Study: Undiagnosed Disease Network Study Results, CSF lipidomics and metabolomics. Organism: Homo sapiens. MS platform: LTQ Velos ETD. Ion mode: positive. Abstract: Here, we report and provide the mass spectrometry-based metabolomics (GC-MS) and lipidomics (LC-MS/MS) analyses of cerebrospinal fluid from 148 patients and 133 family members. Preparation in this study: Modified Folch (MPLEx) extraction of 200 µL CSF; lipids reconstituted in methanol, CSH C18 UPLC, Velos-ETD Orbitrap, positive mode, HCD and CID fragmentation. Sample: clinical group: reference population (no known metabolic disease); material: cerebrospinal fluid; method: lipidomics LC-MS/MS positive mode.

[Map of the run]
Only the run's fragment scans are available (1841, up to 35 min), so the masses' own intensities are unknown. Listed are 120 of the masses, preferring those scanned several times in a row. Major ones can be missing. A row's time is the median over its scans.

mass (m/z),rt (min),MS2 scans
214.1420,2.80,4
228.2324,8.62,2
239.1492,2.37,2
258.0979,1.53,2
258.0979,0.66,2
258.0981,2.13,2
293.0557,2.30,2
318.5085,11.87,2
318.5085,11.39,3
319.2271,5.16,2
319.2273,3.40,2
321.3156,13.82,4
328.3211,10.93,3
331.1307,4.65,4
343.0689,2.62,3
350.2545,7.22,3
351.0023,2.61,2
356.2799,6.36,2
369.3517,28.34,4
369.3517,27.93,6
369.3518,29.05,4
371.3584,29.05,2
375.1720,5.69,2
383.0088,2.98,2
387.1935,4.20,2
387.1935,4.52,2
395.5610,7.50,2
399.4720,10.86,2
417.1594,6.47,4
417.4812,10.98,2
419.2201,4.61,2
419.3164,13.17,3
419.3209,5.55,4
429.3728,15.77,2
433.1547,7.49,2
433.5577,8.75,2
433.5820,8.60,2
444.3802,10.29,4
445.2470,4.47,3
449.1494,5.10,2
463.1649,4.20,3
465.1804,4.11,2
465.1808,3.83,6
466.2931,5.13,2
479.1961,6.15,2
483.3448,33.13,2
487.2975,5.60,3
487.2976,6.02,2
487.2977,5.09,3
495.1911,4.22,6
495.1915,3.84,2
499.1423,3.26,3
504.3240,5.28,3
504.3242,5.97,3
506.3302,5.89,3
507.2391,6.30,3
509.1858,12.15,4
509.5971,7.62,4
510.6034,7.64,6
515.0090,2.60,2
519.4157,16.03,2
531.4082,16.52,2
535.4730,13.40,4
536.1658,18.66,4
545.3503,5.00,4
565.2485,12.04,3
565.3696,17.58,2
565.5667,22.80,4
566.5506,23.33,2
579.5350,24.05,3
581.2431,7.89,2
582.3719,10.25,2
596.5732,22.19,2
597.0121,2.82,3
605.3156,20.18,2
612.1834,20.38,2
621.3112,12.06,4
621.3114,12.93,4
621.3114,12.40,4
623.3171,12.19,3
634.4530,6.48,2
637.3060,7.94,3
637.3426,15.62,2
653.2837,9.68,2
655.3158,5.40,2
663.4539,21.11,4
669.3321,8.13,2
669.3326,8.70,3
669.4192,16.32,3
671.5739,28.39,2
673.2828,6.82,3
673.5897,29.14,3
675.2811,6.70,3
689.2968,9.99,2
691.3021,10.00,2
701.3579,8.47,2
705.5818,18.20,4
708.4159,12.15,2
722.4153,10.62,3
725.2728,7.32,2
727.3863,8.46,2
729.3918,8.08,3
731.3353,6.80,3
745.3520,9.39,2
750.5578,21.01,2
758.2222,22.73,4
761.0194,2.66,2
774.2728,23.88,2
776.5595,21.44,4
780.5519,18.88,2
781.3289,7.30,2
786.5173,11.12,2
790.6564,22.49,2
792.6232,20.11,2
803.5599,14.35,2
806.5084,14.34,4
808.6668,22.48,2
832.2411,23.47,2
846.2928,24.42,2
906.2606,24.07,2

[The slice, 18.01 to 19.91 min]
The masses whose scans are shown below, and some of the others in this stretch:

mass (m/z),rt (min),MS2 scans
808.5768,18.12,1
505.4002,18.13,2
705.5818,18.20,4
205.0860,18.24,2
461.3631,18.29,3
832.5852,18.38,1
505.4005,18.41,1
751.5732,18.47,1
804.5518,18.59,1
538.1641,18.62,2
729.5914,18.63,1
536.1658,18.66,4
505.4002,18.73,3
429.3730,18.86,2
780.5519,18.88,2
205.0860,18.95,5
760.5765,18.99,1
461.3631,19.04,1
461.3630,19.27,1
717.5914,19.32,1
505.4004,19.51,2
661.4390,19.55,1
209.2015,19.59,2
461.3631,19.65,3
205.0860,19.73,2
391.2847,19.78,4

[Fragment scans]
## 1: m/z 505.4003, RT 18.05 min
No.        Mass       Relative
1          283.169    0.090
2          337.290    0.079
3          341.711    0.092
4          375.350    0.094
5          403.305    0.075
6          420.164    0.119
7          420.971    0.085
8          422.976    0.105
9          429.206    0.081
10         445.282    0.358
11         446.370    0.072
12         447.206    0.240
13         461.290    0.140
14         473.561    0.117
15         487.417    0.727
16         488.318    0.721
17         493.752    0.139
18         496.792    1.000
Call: Ion formula probably C30H53N2O4+. This scan alone may not settle the call. Much of the strong signal is not assigned to this ion.

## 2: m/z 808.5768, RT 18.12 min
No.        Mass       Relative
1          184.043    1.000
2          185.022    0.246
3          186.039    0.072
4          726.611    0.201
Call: A weak lead: PC 38:6, C46H80NO8P, [M+H]+. The selected precursor is its M+2 isotope peak.

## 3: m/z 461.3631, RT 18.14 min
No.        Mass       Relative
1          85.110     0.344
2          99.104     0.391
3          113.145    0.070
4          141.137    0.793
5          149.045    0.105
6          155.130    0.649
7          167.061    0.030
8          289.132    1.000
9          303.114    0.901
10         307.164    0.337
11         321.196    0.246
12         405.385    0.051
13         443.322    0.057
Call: Ion formula C29H49O4+; adduct and structure open. This scan alone may not settle the call. Much of the strong signal is not assigned to this ion.

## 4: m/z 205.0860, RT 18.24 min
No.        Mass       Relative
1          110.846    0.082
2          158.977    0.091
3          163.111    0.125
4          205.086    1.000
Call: Ion formula probably C12H13O3+.

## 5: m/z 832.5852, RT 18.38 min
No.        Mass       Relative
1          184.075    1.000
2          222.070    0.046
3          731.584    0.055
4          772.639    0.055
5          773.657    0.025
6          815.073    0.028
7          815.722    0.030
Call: Lipid: PC 40:7 (C48H82NO8P, [M+H]+). Sum composition; the individual chains are not resolved.
Peak assignments:
- m/z 184.075 C12H10NO+

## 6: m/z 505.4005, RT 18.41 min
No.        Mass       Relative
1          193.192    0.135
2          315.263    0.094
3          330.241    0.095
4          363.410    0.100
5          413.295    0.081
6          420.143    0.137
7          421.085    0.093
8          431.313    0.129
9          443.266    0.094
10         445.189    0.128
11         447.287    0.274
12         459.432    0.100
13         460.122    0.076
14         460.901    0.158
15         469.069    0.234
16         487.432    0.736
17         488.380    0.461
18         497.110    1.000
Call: Ion formula probably C30H53N2O4+. This scan alone may not settle the call.

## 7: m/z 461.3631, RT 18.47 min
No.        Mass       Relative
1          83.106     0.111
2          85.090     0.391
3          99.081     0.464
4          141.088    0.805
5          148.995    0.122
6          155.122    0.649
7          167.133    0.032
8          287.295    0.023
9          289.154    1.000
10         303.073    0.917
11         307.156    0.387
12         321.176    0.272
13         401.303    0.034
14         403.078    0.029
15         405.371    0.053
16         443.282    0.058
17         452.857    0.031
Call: Ion formula probably C29H49O4+. This scan alone may not settle the call. Much of the strong signal is not assigned to this ion.

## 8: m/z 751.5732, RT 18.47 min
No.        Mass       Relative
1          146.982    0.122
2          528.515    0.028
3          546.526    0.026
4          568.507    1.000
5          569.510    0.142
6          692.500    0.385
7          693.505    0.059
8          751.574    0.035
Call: Ion C41H81N2NaO6P+, likely [M+Na]+ of C41H81N2O6P; structure open.
Peak assignments:
- m/z 146.982 C2H5NaO4P+
- m/z 692.500 C38H72NNaO6P+
- m/z 751.574 precursor

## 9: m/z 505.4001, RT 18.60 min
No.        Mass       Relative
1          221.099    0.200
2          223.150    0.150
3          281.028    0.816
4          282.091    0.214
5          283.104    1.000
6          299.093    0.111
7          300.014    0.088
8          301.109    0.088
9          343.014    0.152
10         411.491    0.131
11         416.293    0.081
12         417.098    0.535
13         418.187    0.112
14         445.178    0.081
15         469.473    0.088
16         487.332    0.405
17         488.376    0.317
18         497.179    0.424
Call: Ion formula probably C30H53N2O4+. This scan alone may not settle the call. Much of the strong signal is not assigned to this ion.

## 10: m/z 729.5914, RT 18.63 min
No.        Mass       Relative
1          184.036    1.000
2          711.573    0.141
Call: Ion C41H82N2O6P+, likely [M+H]+ of C41H81N2O6P; structure open. Class: Sphingolipids. This scan alone may not settle the call.
Peak assignments:
- m/z 184.036 C4H11NO5P+

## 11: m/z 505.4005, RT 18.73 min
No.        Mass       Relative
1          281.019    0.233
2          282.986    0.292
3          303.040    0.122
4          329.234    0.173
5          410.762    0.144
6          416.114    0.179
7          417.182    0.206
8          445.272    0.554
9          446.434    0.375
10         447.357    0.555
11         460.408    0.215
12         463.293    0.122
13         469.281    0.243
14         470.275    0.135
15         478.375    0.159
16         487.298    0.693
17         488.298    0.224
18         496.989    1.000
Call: Ion formula probably C30H53N2O4+. This scan alone may not settle the call. Much of the strong signal is not assigned to this ion.

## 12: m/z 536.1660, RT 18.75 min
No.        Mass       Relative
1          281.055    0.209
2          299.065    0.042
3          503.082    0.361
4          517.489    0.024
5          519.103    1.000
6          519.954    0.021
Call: Reads as siloxane background ion. This scan alone may not settle the call.

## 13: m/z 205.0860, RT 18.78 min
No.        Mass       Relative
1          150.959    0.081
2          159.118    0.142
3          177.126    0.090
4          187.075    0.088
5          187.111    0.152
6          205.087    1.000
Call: Ion formula probably C12H13O3+. This scan alone may not settle the call.

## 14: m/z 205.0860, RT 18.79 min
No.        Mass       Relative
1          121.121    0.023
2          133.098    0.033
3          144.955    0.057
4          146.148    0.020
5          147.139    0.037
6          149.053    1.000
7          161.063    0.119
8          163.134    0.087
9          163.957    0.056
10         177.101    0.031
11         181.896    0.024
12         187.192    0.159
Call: Ion formula probably C12H13O3+. This scan alone may not settle the call. Much of the strong signal is not assigned to this ion.

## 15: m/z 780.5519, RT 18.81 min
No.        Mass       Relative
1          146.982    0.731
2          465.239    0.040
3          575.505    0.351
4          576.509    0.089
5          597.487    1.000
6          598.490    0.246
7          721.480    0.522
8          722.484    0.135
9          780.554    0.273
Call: A weak lead: PC 34:2, C42H80NO8P, [M+Na]+.
Peak assignments:
- m/z 146.982 C2H5NaO4P+
- m/z 465.239 C23H39NaO6P+
- m/z 721.480 C39H71NaO8P+
- m/z 780.554 precursor

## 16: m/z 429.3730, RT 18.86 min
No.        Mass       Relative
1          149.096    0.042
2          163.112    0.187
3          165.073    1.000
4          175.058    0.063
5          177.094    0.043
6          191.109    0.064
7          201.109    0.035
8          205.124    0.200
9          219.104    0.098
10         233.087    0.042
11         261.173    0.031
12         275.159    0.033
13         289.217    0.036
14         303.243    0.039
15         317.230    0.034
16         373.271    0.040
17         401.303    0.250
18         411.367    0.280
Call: Ion formula C29H49O2+; adduct and structure open. This scan alone may not settle the call. Much of the strong signal is not assigned to this ion.

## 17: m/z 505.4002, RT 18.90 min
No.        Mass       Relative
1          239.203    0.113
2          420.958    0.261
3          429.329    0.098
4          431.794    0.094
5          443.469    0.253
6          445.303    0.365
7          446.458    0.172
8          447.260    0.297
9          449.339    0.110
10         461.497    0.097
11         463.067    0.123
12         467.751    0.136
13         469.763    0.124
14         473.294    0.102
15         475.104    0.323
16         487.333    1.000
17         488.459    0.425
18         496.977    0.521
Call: Ion formula probably C30H53N2O4+. This scan alone may not settle the call. Much of the strong signal is not assigned to this ion.

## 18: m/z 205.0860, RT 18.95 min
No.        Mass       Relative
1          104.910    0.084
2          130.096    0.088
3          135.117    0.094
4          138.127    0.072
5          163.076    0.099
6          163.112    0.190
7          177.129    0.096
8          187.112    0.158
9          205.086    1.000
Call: Ion formula probably C12H13O3+. This scan alone may not settle the call.

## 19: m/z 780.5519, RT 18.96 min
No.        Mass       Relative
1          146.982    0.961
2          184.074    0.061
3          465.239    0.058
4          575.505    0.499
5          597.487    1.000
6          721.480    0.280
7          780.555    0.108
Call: Ion C42H80NNaO8P+, likely [M+Na]+ of C42H80NO8P; structure open.
Peak assignments:
- m/z 146.982 C2H5NaO4P+
- m/z 465.239 C23H39NaO6P+
- m/z 721.480 C39H71NaO8P+
- m/z 780.555 precursor

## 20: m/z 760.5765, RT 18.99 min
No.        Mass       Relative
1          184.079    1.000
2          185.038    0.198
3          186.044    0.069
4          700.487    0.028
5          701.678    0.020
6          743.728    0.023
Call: Ion formula probably C42H81NO8P+. The selected precursor is its M+2 isotope peak.

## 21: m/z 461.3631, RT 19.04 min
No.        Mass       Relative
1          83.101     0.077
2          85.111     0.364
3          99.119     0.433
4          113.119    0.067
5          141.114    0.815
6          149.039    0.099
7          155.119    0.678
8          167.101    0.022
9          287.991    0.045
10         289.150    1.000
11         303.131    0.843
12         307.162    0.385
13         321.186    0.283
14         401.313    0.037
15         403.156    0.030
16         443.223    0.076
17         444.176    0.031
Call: Ion formula C29H49O4+; adduct and structure open. This scan alone may not settle the call. Much of the strong signal is not assigned to this ion.

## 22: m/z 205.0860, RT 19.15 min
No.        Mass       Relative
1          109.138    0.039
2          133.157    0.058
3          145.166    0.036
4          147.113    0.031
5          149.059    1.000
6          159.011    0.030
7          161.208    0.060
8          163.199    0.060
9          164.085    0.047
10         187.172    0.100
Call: Ion formula probably C12H13O3+.
Peak assignments:
- m/z 149.059 C9H9O2+

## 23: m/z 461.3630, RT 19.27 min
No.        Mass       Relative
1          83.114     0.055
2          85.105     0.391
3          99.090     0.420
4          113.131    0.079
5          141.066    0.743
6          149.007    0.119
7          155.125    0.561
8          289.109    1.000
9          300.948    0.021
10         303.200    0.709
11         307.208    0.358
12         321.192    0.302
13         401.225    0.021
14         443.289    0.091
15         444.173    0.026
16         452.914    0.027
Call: Ion formula C29H49O4+; adduct and structure open. This scan alone may not settle the call. Much of the strong signal is not assigned to this ion.

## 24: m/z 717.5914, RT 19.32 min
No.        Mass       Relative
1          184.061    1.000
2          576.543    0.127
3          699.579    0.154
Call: Ion formula probably C40H82N2O6P+. This scan alone may not settle the call.

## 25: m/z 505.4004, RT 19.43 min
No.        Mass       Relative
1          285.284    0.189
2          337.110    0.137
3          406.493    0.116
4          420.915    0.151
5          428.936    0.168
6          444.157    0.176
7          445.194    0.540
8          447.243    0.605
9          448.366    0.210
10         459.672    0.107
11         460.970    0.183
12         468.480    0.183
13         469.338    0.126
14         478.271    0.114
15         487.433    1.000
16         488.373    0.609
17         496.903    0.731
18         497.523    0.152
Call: Ion formula probably C30H53N2O4+. This scan alone may not settle the call.

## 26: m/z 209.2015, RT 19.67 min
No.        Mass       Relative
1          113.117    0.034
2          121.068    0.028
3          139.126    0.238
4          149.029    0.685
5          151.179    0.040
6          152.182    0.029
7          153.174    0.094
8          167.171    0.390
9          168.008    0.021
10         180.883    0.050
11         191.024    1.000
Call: Ion formula C13H25N2+; adduct and structure open. This scan alone may not settle the call. Much of the strong signal is not assigned to this ion.

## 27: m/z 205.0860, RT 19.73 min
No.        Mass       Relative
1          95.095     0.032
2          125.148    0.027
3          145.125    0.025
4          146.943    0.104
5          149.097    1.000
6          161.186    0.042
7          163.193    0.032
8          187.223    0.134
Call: Ion formula probably C12H13O3+.
Chance of each structure for C12H12O3 [M+H]+:
- 4-ethyl-7-methoxycoumarin, CCc1cc(=O)oc2cc(OC)ccc12 (0.42)
- not listed (0.58)
Peak assignments:
- m/z 149.097 C10H13O+

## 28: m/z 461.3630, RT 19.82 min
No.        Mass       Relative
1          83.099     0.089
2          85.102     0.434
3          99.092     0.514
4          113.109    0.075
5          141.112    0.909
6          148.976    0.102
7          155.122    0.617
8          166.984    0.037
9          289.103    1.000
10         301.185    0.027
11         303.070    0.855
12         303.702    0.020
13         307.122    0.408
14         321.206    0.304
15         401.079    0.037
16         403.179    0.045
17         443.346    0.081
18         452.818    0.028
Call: Ion formula C29H49O4+; adduct and structure open. This scan alone may not settle the call. Much of the strong signal is not assigned to this ion.

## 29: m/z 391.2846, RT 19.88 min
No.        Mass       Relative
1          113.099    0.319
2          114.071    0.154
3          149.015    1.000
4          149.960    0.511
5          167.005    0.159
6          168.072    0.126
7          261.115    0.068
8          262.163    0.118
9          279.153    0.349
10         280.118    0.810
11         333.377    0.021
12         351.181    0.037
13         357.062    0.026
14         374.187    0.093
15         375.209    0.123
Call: Ion formula probably C24H39O4+. This scan alone may not settle the call. Much of the strong signal is not assigned to this ion.

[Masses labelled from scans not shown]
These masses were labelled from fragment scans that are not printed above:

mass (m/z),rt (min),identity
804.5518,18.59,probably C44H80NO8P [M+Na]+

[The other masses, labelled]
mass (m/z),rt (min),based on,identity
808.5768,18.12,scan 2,perhaps an isotope peak of C46H81NO8P+
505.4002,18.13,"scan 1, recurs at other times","tentatively C30H53N2O4+ (the spectrum may be mixed) (perhaps background, or a peak's tail)"
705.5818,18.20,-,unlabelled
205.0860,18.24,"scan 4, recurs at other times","tentatively C12H13O3+ (perhaps background, or a peak's tail)"
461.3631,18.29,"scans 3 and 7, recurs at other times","probably C29H49O4+ (the spectrum may be mixed) (perhaps background, or a peak's tail)"
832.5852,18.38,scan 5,"PC 40:7, C48H82NO8P [M+H]+"
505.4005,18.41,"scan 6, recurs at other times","tentatively C30H53N2O4+ (perhaps background, or a peak's tail)"
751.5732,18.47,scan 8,probably C41H81N2O6P [M+Na]+
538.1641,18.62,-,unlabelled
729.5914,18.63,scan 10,probably C41H81N2O6P [M+H]+
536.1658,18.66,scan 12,probably a siloxane background ion
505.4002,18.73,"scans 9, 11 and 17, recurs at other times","tentatively C30H53N2O4+ (the spectrum may be mixed) (perhaps background, or a peak's tail)"
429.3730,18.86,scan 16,probably C29H49O2+ (the spectrum may be mixed)
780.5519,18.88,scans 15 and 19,"tentatively PC 34:2, C42H80NO8P [M+Na]+"
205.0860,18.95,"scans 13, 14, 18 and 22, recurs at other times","tentatively C12H13O3+ (perhaps background, or a peak's tail)"
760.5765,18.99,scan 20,perhaps an isotope peak of C42H81NO8P+
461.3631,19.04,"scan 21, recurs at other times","probably C29H49O4+ (the spectrum may be mixed) (perhaps background, or a peak's tail)"
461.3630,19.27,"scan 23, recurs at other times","probably C29H49O4+ (the spectrum may be mixed) (perhaps background, or a peak's tail)"
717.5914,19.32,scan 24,tentatively C40H82N2O6P+
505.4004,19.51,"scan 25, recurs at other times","tentatively C30H53N2O4+ (perhaps background, or a peak's tail)"
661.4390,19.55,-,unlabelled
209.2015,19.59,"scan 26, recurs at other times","probably C13H25N2+ (the spectrum may be mixed) (perhaps background, or a peak's tail)"
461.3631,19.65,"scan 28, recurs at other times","probably C29H49O4+ (the spectrum may be mixed) (perhaps background, or a peak's tail)"
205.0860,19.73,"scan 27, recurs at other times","tentatively C12H13O3+ (perhaps background, or a peak's tail)"
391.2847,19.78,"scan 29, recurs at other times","tentatively C24H39O4+ (the spectrum may be mixed) (perhaps background, or a peak's tail)"